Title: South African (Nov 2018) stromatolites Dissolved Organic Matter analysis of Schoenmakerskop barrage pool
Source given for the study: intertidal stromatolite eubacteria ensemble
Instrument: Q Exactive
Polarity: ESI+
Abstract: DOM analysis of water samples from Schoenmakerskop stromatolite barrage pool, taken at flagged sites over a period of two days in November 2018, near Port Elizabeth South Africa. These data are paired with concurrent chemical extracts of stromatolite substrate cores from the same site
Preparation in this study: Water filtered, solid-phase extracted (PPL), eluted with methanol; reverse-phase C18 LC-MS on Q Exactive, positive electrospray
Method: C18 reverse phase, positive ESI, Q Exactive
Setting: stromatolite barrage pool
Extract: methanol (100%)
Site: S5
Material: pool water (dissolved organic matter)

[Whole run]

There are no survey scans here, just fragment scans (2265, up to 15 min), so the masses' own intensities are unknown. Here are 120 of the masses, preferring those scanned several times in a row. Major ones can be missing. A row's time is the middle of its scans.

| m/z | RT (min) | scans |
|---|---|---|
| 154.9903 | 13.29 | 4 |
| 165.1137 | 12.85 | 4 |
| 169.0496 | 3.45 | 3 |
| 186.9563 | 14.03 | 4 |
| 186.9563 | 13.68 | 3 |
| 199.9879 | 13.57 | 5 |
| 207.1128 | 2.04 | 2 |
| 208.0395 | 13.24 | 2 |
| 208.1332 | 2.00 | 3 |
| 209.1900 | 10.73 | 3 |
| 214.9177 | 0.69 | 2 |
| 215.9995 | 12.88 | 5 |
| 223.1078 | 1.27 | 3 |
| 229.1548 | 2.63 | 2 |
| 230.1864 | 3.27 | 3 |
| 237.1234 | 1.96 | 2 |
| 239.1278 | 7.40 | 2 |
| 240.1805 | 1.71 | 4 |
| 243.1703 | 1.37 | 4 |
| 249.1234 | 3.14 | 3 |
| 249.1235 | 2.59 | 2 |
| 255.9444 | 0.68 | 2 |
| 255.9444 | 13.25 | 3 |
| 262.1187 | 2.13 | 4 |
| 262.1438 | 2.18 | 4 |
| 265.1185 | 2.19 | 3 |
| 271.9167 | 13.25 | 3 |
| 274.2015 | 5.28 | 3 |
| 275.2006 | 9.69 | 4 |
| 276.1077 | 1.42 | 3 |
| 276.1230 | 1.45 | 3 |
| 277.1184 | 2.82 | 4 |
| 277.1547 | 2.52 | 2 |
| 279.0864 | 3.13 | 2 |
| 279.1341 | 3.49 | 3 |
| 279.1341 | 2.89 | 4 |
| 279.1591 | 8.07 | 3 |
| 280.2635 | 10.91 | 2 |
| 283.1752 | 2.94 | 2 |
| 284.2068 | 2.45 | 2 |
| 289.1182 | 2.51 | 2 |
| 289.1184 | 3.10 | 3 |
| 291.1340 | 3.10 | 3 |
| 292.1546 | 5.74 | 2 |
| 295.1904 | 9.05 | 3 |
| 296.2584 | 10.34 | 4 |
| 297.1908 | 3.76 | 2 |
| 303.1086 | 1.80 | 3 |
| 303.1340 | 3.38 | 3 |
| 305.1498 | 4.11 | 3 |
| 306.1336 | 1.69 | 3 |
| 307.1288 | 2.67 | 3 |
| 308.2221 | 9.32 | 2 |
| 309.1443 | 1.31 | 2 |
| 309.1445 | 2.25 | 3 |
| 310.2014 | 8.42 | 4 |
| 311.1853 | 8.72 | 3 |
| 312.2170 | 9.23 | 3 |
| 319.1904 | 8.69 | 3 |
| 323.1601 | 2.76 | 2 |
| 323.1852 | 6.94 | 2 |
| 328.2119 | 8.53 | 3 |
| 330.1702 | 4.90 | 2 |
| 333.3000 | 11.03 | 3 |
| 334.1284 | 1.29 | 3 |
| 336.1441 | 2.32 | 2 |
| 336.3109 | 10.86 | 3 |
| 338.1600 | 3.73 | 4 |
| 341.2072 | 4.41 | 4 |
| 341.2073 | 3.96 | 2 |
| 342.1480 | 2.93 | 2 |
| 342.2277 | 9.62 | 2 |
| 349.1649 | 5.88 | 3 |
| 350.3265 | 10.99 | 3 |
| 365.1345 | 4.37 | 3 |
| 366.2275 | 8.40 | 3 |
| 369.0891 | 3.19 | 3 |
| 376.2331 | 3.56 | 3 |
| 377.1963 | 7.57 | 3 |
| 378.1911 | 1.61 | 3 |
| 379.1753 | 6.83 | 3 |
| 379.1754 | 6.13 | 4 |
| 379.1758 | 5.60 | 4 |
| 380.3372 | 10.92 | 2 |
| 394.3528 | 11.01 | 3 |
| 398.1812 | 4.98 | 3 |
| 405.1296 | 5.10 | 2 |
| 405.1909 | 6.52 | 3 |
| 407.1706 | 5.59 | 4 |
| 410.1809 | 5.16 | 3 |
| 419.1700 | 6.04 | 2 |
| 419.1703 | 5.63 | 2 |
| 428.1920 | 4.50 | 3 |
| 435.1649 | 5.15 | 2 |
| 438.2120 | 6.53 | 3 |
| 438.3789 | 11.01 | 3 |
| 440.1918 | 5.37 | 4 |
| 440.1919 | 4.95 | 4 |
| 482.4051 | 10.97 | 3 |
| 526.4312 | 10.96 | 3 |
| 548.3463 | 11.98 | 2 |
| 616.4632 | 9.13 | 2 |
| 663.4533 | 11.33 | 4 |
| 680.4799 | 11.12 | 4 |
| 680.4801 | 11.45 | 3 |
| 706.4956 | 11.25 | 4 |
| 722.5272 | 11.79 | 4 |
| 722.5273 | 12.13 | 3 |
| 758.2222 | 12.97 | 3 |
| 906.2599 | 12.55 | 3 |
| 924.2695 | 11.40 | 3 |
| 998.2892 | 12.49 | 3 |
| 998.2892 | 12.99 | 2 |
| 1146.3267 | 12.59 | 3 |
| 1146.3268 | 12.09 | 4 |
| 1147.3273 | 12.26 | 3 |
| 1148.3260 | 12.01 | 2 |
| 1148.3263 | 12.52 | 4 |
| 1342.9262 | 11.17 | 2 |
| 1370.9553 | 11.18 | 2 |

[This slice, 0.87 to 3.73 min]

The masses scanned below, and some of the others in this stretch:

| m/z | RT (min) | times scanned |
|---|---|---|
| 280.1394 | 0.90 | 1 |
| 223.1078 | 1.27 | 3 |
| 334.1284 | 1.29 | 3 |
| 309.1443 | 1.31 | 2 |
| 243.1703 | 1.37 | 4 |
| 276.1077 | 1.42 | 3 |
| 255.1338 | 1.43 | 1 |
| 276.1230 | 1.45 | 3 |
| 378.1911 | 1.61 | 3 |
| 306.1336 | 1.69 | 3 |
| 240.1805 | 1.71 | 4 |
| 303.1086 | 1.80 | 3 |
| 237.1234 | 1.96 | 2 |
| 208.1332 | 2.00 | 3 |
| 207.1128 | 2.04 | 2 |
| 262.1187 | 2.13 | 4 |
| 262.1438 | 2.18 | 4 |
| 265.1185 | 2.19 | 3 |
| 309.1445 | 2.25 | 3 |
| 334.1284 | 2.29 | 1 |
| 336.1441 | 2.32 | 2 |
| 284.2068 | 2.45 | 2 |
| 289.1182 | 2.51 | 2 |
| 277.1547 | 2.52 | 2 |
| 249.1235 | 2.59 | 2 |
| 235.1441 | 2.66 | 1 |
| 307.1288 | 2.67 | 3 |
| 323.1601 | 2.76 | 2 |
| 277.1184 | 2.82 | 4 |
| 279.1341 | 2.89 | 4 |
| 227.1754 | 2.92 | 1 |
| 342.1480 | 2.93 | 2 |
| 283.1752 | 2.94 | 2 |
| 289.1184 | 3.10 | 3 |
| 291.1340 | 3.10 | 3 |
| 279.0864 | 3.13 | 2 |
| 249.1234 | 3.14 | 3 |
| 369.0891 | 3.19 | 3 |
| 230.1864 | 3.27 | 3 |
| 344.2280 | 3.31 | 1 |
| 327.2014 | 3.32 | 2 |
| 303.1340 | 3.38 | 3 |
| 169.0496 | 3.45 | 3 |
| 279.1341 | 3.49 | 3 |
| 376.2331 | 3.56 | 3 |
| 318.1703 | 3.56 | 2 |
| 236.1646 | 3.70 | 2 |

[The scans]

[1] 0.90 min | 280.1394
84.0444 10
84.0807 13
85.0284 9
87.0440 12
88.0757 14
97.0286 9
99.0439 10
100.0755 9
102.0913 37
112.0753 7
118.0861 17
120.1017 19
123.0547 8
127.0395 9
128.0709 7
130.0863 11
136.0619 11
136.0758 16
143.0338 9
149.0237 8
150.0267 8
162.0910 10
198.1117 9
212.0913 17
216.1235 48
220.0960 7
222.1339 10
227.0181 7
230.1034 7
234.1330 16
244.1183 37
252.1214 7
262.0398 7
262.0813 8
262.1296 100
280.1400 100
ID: C11H22NO7+; most likely C11H21NO7 as [M+H]+. No structure assigned. Confidence 0.72.
Peak formulas, by exact mass:
- 84.0444 C4H6NO+
- 84.0807 C5H10N+
- 85.0284 C4H5O2+
- 87.0440 C4H7O2+
- 88.0757 C4H10NO+
- 97.0286 C5H5O2+
- 99.0439 C5H7O2+
- 100.0755 C5H10NO+
- 102.0913 C5H12NO+
- 112.0753 C6H10NO+
- 118.0861 C5H12NO2+
- 120.1017 C5H14NO2+
- 127.0395 C6H7O3+
- 128.0709 C6H10NO2+
- 130.0863 C6H12NO2+
- 136.0758 C8H10NO+
- 143.0338 C6H7O4+
- 149.0237 C8H5O3+
- 162.0910 C10H12NO+
- 198.1117 C10H16NO3+
- 212.0913 C10H14NO4+
- 216.1235 C10H18NO4+
- 222.1339 C9H20NO5+
- 234.1330 C10H20NO5+
- 244.1183 C11H18NO5+
- 280.1400 C11H22NO7+ (precursor)
Ranked candidates for C11H21NO7 [M+H]+:
- 7% CC(C)C(NC(C=O)C(O)C(O)C(O)CO)C(=O)O
- 6% N-(1-Deoxy-1-fructosyl)valine, CC(C)C(NCC1(O)OC(CO)C(O)C1O)C(=O)O
- 5% CC(C)C(NCC(=O)C(O)C(O)C(O)CO)C(=O)O
- 4% N-(1-deoxy-fructopyranos-1-yl)-valine betaine, CC(C)C(NCC1(O)OCC(O)C(O)C1O)C(=O)O
- 78% other

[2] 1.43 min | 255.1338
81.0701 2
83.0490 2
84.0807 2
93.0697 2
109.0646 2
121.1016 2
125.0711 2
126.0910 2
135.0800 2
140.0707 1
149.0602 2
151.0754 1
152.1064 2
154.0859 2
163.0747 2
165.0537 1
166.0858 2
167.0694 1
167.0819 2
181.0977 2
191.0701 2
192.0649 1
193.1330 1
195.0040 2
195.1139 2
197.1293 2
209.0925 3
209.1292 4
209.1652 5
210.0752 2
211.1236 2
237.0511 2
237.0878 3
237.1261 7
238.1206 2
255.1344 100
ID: Best ion formula, uncertain: C12H19N2O4+. Confidence 0.60.
Peak formulas, by exact mass:
- 81.0701 C6H9+
- 83.0490 C5H7O+
- 84.0807 C5H10N+
- 93.0697 C7H9+
- 109.0646 C7H9O+
- 125.0711 C6H9N2O+
- 126.0910 C7H12NO+
- 140.0707 C7H10NO2+
- 149.0602 C9H9O2+
- 151.0754 C9H11O2+
- 152.1064 C9H14NO+
- 154.0859 C8H12NO2+
- 163.0747 C10H11O2+
- 165.0537 C9H9O3+
- 166.0858 C9H12NO2+
- 167.0694 C9H11O3+
- 167.0819 C8H11N2O2+
- 181.0977 C9H13N2O2+
- 191.0701 C11H11O3+
- 192.0649 C10H10NO3+
- 193.1330 C11H17N2O+
- 197.1293 C10H17N2O2+
- 209.0925 C10H13N2O3+
- 209.1292 C11H17N2O2+
- 210.0752 C10H12NO4+
- 255.1344 C12H19N2O4+ (precursor)

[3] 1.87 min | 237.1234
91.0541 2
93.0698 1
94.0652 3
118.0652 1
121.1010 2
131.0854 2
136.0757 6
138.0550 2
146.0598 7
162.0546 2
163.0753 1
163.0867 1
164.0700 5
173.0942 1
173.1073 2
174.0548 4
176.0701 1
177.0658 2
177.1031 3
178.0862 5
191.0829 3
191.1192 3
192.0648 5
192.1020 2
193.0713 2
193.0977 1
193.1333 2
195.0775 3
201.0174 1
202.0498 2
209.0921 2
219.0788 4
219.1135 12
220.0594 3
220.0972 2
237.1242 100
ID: The ion is C12H17N2O3+. Confidence 0.99.
Peak formulas, by exact mass:
- 91.0541 C7H7+
- 93.0698 C7H9+
- 94.0652 C6H8N+
- 118.0652 C8H8N+
- 131.0854 C10H11+
- 136.0757 C8H10NO+
- 138.0550 C7H8NO2+
- 146.0598 C9H8NO+
- 162.0546 C9H8NO2+
- 163.0753 C10H11O2+
- 163.0867 C9H11N2O+
- 164.0700 C9H10NO2+
- 173.1073 C11H13N2+
- 174.0548 C10H8NO2+
- 176.0701 C10H10NO2+
- 177.0658 C9H9N2O2+
- 177.1031 C10H13N2O+
- 178.0862 C10H12NO2+
- 192.0648 C10H10NO3+
- 192.1020 C11H14NO2+
- 193.0977 C10H13N2O2+
- 193.1333 C11H17N2O+
- 209.0921 C10H13N2O3+
- 219.1135 C12H15N2O2+
- 220.0972 C12H14NO3+
- 237.1242 C12H17N2O3+ (precursor)

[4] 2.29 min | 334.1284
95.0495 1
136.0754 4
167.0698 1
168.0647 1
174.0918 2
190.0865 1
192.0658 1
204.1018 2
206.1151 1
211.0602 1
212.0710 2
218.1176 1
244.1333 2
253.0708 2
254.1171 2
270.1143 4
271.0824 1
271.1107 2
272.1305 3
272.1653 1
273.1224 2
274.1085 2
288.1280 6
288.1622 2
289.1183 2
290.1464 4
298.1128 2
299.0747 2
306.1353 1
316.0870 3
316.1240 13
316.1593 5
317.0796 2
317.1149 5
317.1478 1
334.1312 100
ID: Low-mass fragments fit 136.0754 C8H10NO+, 95.0495 C6H7O+. Commonly read as 136.0754 (tyrosine immonium), though other structures fit.

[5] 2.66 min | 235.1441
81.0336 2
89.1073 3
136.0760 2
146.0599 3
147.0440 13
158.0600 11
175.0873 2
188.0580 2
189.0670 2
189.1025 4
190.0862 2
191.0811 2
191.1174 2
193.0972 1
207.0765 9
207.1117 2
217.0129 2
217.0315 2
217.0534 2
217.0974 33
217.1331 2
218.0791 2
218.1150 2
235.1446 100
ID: C13H19N2O2+; most likely C13H18N2O2 as [M+H]+. No structure assigned.

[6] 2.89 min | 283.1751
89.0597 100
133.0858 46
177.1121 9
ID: C12H26O7, seen as [M+H]+. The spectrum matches Hexaethylene glycol, OCCOCCOCCOCCOCCOCCO (MSI level 2). Compound class: Organic oxygen compounds / Organooxygen compounds.
Peak formulas, by exact mass:
- 89.0597 C4H9O2+ from *CCOCCO
- 177.1121 C8H17O4+ from *CCOCCOCCOCCO

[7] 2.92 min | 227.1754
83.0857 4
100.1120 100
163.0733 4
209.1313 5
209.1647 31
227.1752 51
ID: The ion is C12H23N2O2+. Confidence 1.00.
Peak formulas, by exact mass:
- 83.0857 C6H11+
- 100.1120 C6H14N+
- 209.1647 C12H21N2O+
- 227.1752 C12H23N2O2+ (precursor)

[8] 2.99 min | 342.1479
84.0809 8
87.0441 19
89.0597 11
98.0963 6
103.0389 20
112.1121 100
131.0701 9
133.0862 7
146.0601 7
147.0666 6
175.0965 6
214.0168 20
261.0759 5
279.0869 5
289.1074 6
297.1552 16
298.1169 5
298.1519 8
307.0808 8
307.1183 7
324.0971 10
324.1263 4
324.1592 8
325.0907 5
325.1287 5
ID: [M+H]+ of C15H23N3O4S: Sulpiride, CCN1CCCC1CNC(=O)c1cc(S(N)(=O)=O)ccc1OC, or an isomer much like it. Confidence 0.98.
Peak formulas, by exact mass:
- 84.0809 C5H10N+
- 87.0441 C4H7O2+
- 98.0963 C6H12N+
- 103.0389 C4H7O3+
- 112.1121 C7H14N+
- 131.0701 C6H11O3+
- 146.0601 C9H8NO+
- 175.0965 C8H15O4+
- 214.0168 C8H8NO4S+
Ranked candidates for C15H23N3O4S [M+H]+:
- 49% Sulpiride, CCN1CCCC1CNC(=O)c1cc(S(N)(=O)=O)ccc1OC
- 51% other

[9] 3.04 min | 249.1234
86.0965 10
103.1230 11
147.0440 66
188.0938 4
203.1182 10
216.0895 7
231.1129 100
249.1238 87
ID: C13H17N2O3+; most likely C13H16N2O3 as [M+H]+. No structure assigned. Confidence 0.87.
Peak formulas, by exact mass:
- 86.0965 C5H12N+
- 147.0440 C9H7O2+
- 203.1182 C12H15N2O+
- 231.1129 C13H15N2O2+
- 249.1238 C13H17N2O3+ (precursor)

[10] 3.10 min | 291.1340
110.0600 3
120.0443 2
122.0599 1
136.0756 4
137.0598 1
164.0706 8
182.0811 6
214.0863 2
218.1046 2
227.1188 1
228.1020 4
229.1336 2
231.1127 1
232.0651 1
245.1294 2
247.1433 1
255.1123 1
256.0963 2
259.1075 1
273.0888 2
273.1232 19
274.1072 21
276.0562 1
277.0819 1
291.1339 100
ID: The ion is C15H19N2O4+. Confidence 0.99.
Peak formulas, by exact mass:
- 110.0600 C6H8NO+
- 120.0443 C7H6NO+
- 122.0599 C7H8NO+
- 136.0756 C8H10NO+
- 137.0598 C8H9O2+
- 164.0706 C9H10NO2+
- 182.0811 C9H12NO3+
- 214.0863 C13H12NO2+
- 228.1020 C14H14NO2+
- 229.1336 C14H17N2O+
- 231.1127 C13H15N2O2+
- 247.1433 C14H19N2O2+
- 255.1123 C15H15N2O2+
- 256.0963 C15H14NO3+
- 259.1075 C14H15N2O3+
- 273.1232 C15H17N2O3+
- 274.1072 C15H16NO4+
- 291.1339 C15H19N2O4+ (precursor)

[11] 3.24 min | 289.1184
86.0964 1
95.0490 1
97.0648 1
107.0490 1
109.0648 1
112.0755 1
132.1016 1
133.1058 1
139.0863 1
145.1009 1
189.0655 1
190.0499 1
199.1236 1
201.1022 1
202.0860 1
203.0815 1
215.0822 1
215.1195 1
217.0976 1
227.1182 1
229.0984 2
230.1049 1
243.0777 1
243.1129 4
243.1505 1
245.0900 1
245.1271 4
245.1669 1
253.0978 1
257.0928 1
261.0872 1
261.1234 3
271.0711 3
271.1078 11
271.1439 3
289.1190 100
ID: C15H17N2O4+; most likely C15H16N2O4 as [M+H]+. No structure assigned. Confidence 0.77.
Peak formulas, by exact mass:
- 86.0964 C5H12N+
- 95.0490 C6H7O+
- 97.0648 C6H9O+
- 107.0490 C7H7O+
- 109.0648 C7H9O+
- 112.0755 C6H10NO+
- 139.0863 C7H11N2O+
- 145.1009 C11H13+
- 189.0655 C10H9N2O2+
- 190.0499 C10H8NO3+
- 199.1236 C13H15N2+
- 201.1022 C12H13N2O+
- 202.0860 C12H12NO2+
- 203.0815 C11H11N2O2+
- 215.0822 C12H11N2O2+
- 217.0976 C12H13N2O2+
- 227.1182 C14H15N2O+
- 243.1129 C14H15N2O2+
- 253.0978 C15H13N2O2+
- 257.0928 C14H13N2O3+
- 261.0872 C13H13N2O4+
- 261.1234 C14H17N2O3+
- 271.1078 C15H15N2O3+
- 289.1190 C15H17N2O4+ (precursor)
Ranked candidates for C15H16N2O4 [M+H]+:
- 30% Apaziquone, Cn1c(C=CCO)c(CO)c2c1C(=O)C=C(N1CC1)C2=O
- 70% other

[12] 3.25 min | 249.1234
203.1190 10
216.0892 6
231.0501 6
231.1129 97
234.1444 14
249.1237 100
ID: C13H17N2O3+; most likely C13H16N2O3 as [M+H]+. No structure assigned. Confidence 0.71.
Peak formulas, by exact mass:
- 231.1129 C13H15N2O2+
- 249.1237 C13H17N2O3+ (precursor)
Ranked candidates for C13H16N2O3 [M+H]+:
- 7% CC1=C(N2CC2)C(=O)C(CCO)=C(N2CC2)C1=O
- 7% Cc1c(CO)c2c(n1C)C(=O)C=C(N(C)C)C2=O
- 86% other

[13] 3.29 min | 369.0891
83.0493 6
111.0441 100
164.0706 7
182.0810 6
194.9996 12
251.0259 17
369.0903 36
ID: Low-mass fragments fit 111.0441 C6H7O2+, 83.0493 C5H7O+.

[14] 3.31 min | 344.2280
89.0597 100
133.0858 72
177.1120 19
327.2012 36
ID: [M+NH4]+ of C14H30O8, probably heptaethylene glycol, OCCOCCOCCOCCOCCOCCOCCO. Confidence 0.80. Likely class: Organooxygen compounds.
Peak formulas, by exact mass:
- 89.0597 C4H9O2+ from *CCOCCO
- 177.1120 C8H17O4+ from *CCOCCOCCOCCO
- 327.2012 C14H31O8+
Ranked candidates for C14H30O8 [M+NH4]+:
- 80% heptaethylene glycol, OCCOCCOCCOCCOCCOCCOCCO
- 20% other

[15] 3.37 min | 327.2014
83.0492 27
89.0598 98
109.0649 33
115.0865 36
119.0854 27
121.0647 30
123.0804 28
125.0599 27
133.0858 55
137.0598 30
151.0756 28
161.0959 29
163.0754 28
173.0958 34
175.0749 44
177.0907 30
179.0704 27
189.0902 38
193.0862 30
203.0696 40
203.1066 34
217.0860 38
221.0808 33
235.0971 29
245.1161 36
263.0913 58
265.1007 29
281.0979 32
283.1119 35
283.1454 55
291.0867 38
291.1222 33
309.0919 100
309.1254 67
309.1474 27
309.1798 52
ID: Appears at about the same time as scan 14, and together they fit one molecule, C14H30O8, as [M+NH4]+ there and [M+H]+ here. So this ion is probably C14H31O8+.

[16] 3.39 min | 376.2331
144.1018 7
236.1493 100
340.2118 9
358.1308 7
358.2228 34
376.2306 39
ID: Tentatively the lipid LDGTS 8:1;O (C18H33NO7, [M+H]+). Confidence 0.65.
Peak formulas, by exact mass:
- 144.1018 C7H14NO2+
- 236.1493 C10H22NO5+
- 340.2118 C18H30NO5+
- 358.2228 C18H32NO6+
- 376.2306 C18H34NO7+ (precursor)

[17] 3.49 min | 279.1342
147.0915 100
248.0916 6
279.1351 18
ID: [M+H]+ of C14H18N2O4, probably alpha-ribazole, Cc1cc2ncn(C3OC(CO)C(O)C3O)c2cc1C. Confidence 0.81. Likely class: Nucleoside and nucleotide analogues.
Peak formulas, by exact mass:
- 147.0915 C9H11N2+ from *n1cnc2cc(C)c(C)cc21
- 248.0916 C13H14NO4+
- 279.1351 C14H19N2O4+ (precursor)
Ranked candidates for C14H18N2O4 [M+H]+:
- 81% alpha-ribazole, Cc1cc2ncn(C3OC(CO)C(O)C3O)c2cc1C
- 19% other

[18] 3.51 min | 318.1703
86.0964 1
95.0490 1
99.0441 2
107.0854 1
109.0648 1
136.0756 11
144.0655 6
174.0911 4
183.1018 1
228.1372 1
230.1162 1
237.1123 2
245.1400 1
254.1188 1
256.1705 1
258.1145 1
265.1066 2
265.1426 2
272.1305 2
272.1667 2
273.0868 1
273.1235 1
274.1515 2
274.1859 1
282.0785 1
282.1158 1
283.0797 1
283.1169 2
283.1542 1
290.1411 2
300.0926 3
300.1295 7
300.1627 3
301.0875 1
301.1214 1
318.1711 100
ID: Best ion formula, uncertain: C18H24NO4+.

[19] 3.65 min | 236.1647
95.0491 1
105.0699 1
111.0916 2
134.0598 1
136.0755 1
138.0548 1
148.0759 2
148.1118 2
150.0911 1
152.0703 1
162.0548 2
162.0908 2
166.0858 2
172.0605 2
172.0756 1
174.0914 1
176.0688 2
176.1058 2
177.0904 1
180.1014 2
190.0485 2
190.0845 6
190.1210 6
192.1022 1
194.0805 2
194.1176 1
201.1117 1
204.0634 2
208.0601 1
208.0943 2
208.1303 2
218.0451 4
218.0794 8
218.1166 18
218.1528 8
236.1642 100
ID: Best ion formula, uncertain: C14H22NO2+.

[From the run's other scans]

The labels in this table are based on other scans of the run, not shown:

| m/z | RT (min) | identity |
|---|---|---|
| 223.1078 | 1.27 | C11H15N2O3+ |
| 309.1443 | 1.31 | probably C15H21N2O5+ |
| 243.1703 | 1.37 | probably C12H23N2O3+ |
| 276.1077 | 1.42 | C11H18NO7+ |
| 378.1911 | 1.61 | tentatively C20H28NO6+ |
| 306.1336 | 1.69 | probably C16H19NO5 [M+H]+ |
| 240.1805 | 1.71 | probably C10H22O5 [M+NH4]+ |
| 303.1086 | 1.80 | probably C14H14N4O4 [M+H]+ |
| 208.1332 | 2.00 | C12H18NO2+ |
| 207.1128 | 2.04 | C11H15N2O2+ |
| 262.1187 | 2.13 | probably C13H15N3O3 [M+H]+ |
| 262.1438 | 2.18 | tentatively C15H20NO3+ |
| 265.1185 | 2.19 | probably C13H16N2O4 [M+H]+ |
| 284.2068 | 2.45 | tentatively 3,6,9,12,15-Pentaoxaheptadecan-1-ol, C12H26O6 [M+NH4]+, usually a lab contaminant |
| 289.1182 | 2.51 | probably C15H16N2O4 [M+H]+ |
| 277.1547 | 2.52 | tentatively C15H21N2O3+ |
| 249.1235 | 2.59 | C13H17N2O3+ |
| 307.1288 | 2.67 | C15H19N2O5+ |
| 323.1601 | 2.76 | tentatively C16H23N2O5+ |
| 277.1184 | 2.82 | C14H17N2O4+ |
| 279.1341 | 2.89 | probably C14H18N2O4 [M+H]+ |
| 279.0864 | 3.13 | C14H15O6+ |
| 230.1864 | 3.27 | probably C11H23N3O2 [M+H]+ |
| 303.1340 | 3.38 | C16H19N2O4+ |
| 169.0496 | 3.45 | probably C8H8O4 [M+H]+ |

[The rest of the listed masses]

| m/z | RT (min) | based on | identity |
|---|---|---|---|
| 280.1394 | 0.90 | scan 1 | probably C11H21NO7 [M+H]+ |
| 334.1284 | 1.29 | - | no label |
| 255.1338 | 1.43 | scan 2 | tentatively C12H19N2O4+ |
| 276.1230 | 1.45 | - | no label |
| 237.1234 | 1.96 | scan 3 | C12H17N2O3+ |
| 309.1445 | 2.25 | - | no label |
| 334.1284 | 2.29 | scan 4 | no label |
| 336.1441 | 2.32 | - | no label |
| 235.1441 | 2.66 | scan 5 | probably C13H18N2O2 [M+H]+ |
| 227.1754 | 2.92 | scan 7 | C12H23N2O2+ |
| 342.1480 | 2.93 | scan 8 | Sulpiride or an isomer, C15H23N3O4S [M+H]+ |
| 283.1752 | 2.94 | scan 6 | putatively Hexaethylene glycol, C12H26O7 [M+H]+, usually a lab contaminant |
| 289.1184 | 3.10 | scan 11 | probably C15H16N2O4 [M+H]+ |
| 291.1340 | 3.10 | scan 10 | C15H19N2O4+ |
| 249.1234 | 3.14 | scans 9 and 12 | probably C13H16N2O3 [M+H]+ |
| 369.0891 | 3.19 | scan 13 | no label |
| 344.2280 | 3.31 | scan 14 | likely heptaethylene glycol, C14H30O8 [M+NH4]+, usually a lab contaminant |
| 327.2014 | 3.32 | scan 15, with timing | probably [M+H]+ of the molecule that gives 344.2280 (likely heptaethylene glycol), usually a lab contaminant |
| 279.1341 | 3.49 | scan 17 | likely alpha-ribazole, C14H18N2O4 [M+H]+ |
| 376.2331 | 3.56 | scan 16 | tentatively LDGTS 8:1;O, C18H33NO7 [M+H]+ |
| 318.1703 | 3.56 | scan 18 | tentatively C18H24NO4+ |
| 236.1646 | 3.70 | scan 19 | tentatively C14H22NO2+ |

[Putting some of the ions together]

- At 3.31 min, 2 masses probably come from one molecule, likely heptaethylene glycol (C14H30O8), usually a lab contaminant: 344.2280 [M+NH4]+ and 327.2014 [M+H]+.